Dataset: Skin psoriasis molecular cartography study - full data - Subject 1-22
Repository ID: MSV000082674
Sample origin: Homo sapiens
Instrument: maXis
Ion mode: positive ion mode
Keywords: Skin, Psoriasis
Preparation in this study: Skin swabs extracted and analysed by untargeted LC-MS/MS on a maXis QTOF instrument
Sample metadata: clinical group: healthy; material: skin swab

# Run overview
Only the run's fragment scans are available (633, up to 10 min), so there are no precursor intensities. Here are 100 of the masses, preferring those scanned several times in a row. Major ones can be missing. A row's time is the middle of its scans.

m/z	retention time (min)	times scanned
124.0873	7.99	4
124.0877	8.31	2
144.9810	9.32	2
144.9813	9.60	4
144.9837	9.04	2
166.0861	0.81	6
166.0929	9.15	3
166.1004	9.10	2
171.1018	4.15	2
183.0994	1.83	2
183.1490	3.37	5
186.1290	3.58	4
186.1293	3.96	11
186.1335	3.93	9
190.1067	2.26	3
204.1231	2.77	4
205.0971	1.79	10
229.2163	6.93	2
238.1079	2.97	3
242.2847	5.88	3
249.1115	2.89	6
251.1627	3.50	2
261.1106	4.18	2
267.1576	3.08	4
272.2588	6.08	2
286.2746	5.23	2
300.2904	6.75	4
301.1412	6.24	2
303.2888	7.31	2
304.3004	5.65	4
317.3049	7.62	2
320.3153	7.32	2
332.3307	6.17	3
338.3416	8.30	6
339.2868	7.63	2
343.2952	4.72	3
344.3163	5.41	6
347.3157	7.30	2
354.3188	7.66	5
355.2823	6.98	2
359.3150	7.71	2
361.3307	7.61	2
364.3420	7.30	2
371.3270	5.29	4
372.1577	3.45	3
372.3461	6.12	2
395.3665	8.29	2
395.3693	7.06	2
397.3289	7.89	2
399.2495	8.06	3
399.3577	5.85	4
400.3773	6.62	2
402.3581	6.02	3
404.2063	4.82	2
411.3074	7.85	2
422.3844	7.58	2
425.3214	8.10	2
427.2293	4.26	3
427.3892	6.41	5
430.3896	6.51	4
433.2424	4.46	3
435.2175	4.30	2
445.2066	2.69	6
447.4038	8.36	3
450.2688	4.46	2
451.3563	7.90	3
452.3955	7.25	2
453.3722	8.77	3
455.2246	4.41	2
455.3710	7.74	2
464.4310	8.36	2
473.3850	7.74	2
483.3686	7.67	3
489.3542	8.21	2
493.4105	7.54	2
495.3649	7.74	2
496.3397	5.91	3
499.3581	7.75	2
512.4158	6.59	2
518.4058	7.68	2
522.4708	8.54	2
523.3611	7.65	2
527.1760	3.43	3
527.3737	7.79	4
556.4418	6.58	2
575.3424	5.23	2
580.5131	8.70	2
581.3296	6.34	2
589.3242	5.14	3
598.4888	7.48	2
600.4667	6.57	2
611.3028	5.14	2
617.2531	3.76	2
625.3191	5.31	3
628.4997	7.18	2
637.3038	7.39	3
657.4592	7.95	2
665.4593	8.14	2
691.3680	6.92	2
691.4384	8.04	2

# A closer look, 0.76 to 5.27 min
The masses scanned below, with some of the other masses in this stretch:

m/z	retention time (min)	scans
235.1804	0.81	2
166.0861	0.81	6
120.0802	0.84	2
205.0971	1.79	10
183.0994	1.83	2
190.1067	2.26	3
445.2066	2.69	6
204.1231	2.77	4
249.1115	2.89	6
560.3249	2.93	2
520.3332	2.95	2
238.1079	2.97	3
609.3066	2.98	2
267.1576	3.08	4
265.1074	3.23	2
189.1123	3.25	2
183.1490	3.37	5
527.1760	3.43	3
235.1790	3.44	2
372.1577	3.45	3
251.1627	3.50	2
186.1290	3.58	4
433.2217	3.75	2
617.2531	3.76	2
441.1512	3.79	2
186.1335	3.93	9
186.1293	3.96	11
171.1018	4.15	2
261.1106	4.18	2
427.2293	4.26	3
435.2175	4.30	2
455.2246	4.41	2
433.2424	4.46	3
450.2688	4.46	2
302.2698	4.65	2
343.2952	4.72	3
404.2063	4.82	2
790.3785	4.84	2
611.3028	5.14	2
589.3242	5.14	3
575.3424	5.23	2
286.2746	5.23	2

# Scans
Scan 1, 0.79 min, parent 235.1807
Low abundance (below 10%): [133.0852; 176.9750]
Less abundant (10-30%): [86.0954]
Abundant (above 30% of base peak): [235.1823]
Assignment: Ion C14H23N2O+, likely [M+H]+ of C14H22N2O; structure open. Class: Benzene and substituted derivatives.
Annotated peaks: m/z 86.0954 C5H12N+; m/z 235.1823 C14H23N2O+ (precursor)

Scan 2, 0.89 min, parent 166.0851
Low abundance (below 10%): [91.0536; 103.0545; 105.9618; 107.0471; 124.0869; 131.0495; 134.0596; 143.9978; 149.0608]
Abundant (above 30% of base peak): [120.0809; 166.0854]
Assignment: Level 2: Phenylalanine | C9H11NO2 | [M+H]+ | NC(Cc1ccccc1)C(=O)O.
Annotated peaks: m/z 103.0545 C8H7+ (loss of CH5NO2); m/z 120.0809 C8H10N+ (loss of CH2O2); m/z 131.0495 C9H7O+ (loss of H2O + NH3); m/z 149.0608 C9H9O2+ (loss of NH3); m/z 166.0854 C9H12NO2+ (precursor)

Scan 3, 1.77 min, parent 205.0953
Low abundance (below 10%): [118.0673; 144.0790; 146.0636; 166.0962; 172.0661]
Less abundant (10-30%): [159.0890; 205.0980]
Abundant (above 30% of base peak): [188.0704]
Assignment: C11H12N2O2, seen as [M+H]+. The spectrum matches Tryptophan, NC(Cc1c[nH]c2ccccc12)C(=O)O (MSI level 2). Belongs to Indoles and derivatives.
Annotated peaks: m/z 188.0704 C11H10NO2+ (loss of NH3); m/z 205.0980 C11H13N2O2+ (precursor)

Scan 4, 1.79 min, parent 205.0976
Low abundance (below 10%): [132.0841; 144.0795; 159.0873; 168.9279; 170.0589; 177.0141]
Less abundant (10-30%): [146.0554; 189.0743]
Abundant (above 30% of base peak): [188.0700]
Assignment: [M+H]+, C11H12N2O2, NC(Cc1c[nH]c2ccccc12)C(=O)O, Tryptophan [level 2] Could also be O=C(O)CNCc1c[nH]c2ccccc12.
Annotated peaks: m/z 144.0795 C10H10N+ (loss of CH3NO2); m/z 170.0589 C11H8NO+ (loss of H2O + NH3); m/z 188.0700 C11H10NO2+ (loss of NH3)

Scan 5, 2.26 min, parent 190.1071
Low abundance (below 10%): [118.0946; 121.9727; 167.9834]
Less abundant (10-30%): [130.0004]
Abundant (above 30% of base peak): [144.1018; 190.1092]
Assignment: Composition C8H16NO4+; not identified further. Class: Carboxylic acids and derivatives.
Annotated peaks: m/z 144.1018 C7H14NO2+ (loss of CH2O2); m/z 190.1092 C8H16NO4+ (precursor)

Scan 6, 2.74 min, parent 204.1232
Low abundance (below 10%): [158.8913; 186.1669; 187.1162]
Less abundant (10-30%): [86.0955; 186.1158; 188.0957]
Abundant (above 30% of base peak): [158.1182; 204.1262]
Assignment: Composition C9H18NO4+; not identified further. Class: Carboxylic acids and derivatives.
Annotated peaks: m/z 86.0955 C5H12N+; m/z 158.1182 C8H16NO2+ (loss of CH2O2)

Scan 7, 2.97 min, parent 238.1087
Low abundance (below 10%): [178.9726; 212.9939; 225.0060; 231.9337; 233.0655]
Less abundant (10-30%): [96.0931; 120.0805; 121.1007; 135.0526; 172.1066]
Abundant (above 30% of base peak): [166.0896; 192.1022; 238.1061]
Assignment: Ion C12H16NO4+, likely [M+H]+ of C12H15NO4; structure open.
Annotated peaks: m/z 120.0805 C8H10N+; m/z 121.1007 C9H13+; m/z 192.1022 C11H14NO2+ (loss of CH2O2); m/z 238.1061 C12H16NO4+ (precursor)
Candidates for C12H15NO4 [M+H]+, with the chance of each: 0.30 N-lactoyl-phenylalanine, CC(O)C(=O)NC(Cc1ccccc1)C(=O)O; 0.05 3-hydroxypropionyl phenylalanine, O=C(CCO)NC(Cc1ccccc1)C(=O)O; 0.65 something else

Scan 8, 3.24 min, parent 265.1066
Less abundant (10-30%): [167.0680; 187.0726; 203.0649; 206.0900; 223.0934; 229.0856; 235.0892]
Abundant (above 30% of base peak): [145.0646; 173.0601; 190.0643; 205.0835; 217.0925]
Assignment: Composition C14H17O5+; not identified further. This scan alone may not settle the call.

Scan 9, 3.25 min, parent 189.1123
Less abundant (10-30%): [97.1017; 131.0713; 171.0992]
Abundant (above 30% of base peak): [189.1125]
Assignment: Ion C9H17O4+, likely [M+H]+ of C9H16O4; structure open.
Annotated peaks: m/z 97.1017 C7H13+ (loss of C2H4O4); m/z 131.0713 C6H11O3+ (loss of C3H6O); m/z 189.1125 C9H17O4+ (precursor)
Candidates for C9H16O4 [M+H]+, with the chance of each: 0.06 2-methyloctanedioic acid, CC(CCCCCC(=O)O)C(=O)O (in silico); 0.05 2-methyl-2-(3-methylbutan-2-yl)propanedioic acid, CC(C)C(C)C(C)(C(=O)O)C(=O)O; 0.04 Nonate, CCCCCC(CC(=O)O)C(=O)O; 0.04 Azelaic acid, O=C(O)CCCCCCCC(=O)O; 0.81 something else

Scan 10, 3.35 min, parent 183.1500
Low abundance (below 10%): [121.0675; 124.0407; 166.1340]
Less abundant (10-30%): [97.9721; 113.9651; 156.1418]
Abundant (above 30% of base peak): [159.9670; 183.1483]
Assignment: Reads as inorganic or metal-containing ion.

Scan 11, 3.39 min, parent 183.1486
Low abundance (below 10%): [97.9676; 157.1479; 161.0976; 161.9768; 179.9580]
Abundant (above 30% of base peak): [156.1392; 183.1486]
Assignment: Best ion formula, uncertain: C10H19N2O+.
Annotated peaks: m/z 156.1392 C9H18NO+ (loss of HCN); m/z 183.1486 C10H19N2O+ (precursor)

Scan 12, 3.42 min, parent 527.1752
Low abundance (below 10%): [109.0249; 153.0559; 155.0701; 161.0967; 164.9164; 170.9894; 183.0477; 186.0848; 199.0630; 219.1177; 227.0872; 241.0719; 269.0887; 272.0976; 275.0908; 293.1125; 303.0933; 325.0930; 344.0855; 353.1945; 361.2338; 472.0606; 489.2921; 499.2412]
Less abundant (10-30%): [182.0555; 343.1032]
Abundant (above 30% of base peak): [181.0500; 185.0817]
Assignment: Tentatively COc1cc(C(=O)OCC2OC(Oc3cc(OC)c(OC)c(OC)c3)C(O)C(O)C2O)cc(OC)c1O or a related isomer (C24H30O13, [M+H]+). Class: Tannins.
Annotated peaks: m/z 181.0500 C9H9O4+; m/z 185.0817 C9H13O4+; m/z 343.1032 C15H19O9+
Candidates for C24H30O13 [M+H]+, with the chance of each: 0.12 COc1cc(C(=O)OCC2OC(Oc3cc(OC)c(OC)c(OC)c3)C(O)C(O)C2O)cc(OC)c1O; 0.04 COc1cc(OC)c(OC2OC(COC(=O)c3cc(OC)c(O)c(OC)c3)C(O)C(O)C2O)c(OC)c1 (in silico); 0.84 something else

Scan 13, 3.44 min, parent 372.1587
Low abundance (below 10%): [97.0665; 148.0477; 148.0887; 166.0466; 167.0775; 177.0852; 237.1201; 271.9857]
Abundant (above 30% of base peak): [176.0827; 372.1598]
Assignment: [M+H]+ of C19H22ClN5O; best candidate, uncertain: Trazodone, O=c1n(CCCN2CCN(c3cccc(Cl)c3)CC2)nc2ccccn12. Class: Diazinanes. This scan alone may not settle the call.
Candidates for C19H22ClN5O [M+H]+, with the chance of each: 0.66 Trazodone, O=c1n(CCCN2CCN(c3cccc(Cl)c3)CC2)nc2ccccn12; 0.08 O=c1n(CCCN2CCN(c3ccc(Cl)cc3)CC2)nc2ccccn12; 0.26 something else

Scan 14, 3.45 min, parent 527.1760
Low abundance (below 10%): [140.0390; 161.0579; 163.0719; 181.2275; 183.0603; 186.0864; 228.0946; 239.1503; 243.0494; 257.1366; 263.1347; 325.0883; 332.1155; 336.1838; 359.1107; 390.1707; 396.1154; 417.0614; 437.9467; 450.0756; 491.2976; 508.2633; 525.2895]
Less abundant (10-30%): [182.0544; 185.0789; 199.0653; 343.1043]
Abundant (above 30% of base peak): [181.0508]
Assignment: Composition C24H31O13+; not identified further. This scan alone may not settle the call.

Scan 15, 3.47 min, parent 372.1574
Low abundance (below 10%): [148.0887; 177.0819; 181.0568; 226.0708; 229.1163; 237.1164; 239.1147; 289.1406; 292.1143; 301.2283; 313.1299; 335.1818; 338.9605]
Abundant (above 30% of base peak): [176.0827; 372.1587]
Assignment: [M+H]+ of C19H22ClN5O; best candidate, uncertain: Trazodone, O=c1n(CCCN2CCN(c3cccc(Cl)c3)CC2)nc2ccccn12. Class: Diazinanes. This scan alone may not settle the call.
Annotated peaks: m/z 148.0887 C7H15ClN+; m/z 372.1587 C19H23ClN5O+ (precursor)
Candidates for C19H22ClN5O [M+H]+, with the chance of each: 0.66 Trazodone, O=c1n(CCCN2CCN(c3cccc(Cl)c3)CC2)nc2ccccn12; 0.08 O=c1n(CCCN2CCN(c3ccc(Cl)cc3)CC2)nc2ccccn12; 0.26 something else

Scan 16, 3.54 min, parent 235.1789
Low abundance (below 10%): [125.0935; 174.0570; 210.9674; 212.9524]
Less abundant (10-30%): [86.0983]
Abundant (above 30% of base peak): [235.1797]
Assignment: Best ion formula, uncertain: C14H23N2O+.

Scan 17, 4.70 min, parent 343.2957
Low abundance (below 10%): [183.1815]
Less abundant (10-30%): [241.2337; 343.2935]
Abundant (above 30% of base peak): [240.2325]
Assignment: Composition C19H39N2O3+; not identified further. Class: Carboxylic acids and derivatives.
Annotated peaks: m/z 240.2325 C15H30NO+; m/z 343.2935 C19H39N2O3+ (precursor)

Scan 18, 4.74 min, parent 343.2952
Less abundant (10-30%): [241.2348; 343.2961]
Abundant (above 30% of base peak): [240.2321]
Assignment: Composition C19H39N2O3+; not identified further. Class: Carboxylic acids and derivatives.
Annotated peaks: m/z 240.2321 C15H30NO+; m/z 343.2961 C19H39N2O3+ (precursor)

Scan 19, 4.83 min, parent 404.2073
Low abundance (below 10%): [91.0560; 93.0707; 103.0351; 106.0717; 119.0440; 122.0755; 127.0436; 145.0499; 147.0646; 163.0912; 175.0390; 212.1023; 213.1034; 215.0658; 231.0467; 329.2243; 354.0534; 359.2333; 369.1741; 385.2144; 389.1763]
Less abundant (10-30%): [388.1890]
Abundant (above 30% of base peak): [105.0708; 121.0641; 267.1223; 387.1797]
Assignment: Ion C22H30NO6+, likely [M+NH4]+ of C22H26O6; structure open.
Annotated peaks: m/z 93.0707 C7H9+; m/z 105.0708 C8H9+; m/z 121.0641 C8H9O+; m/z 145.0499 C6H9O4+; m/z 267.1223 C14H19O5+; m/z 387.1797 C22H27O6+ (loss of NH3); m/z 388.1890 C22H28O6+•
Candidates for C22H26O6 [M+NH4]+, with the chance of each: 0.47 Cc1ccc(C2OC3COC(c4ccc(C)cc4)OC3C(C(O)CO)O2)cc1; 0.06 Cc1cccc(C2OC3COC(c4cccc(C)c4)OC3C(C(O)CO)O2)c1; 0.05 Cc1ccccc1C1OC2COC(c3ccccc3C)OC2C(C(O)CO)O1; 0.04 Cc1ccc(C2OCC(C3OC(c4ccc(C)cc4)OC3C(O)CO)O2)cc1; 0.38 something else

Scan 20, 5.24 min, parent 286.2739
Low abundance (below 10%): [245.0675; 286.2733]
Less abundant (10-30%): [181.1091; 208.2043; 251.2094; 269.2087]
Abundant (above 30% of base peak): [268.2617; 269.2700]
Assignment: Composition C17H36NO2+; not identified further.
Annotated peaks: m/z 208.2043 C14H26N+; m/z 268.2617 C17H34NO+ (loss of H2O); m/z 286.2733 C17H36NO2+ (precursor)

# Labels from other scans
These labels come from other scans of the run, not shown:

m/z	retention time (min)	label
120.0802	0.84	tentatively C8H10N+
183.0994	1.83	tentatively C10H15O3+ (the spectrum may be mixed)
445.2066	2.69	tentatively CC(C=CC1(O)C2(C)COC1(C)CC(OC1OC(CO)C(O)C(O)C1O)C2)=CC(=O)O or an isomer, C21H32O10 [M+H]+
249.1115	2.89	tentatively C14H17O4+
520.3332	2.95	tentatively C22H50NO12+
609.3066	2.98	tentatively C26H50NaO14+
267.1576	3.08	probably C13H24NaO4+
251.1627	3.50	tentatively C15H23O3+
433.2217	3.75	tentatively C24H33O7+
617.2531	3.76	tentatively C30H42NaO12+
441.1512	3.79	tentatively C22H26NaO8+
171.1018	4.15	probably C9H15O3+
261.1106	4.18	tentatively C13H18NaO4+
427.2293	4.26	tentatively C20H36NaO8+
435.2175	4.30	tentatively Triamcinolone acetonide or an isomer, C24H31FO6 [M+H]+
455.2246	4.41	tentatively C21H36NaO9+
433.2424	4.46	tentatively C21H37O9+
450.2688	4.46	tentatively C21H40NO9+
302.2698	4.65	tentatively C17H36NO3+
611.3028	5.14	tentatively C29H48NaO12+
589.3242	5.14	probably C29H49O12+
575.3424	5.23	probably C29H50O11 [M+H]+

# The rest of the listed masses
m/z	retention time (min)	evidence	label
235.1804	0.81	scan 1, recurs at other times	probably C14H22N2O [M+H]+ (perhaps background, or a peak's tail)
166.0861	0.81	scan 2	putatively Phenylalanine, C9H11NO2 [M+H]+
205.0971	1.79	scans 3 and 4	putatively Tryptophan, C11H12N2O2 [M+H]+
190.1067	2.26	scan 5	C8H16NO4+
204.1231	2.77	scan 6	C9H18NO4+
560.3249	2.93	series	probably an ethoxylated polymer, in a series with steps of C2H4O
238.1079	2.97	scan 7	probably C12H15NO4 [M+H]+
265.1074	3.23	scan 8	probably C14H17O5+
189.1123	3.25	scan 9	probably C9H16O4 [M+H]+
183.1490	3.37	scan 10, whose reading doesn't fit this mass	not assigned
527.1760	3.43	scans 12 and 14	tentatively COc1cc(C(=O)OCC2OC(Oc3cc(OC)c(OC)c(OC)c3)C(O)C(O)C2O)cc(OC)c1O or an isomer, C24H30O13 [M+H]+
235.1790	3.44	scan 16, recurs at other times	tentatively C14H23N2O+ (perhaps background, or a peak's tail)
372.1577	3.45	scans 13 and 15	tentatively Trazodone, C19H22ClN5O [M+H]+
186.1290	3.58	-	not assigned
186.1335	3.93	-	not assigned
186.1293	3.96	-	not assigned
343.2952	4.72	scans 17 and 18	C19H39N2O3+
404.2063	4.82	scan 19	probably C22H26O6 [M+NH4]+
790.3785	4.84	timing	probably [2M+NH4]+ of the molecule that gives 404.2063 (C22H26O6)
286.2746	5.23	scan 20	C17H36NO2+

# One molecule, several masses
- At 4.82 min, 2 masses probably come from one molecule, C22H26O6: 404.2063 [M+NH4]+ and 790.3785 [2M+NH4]+.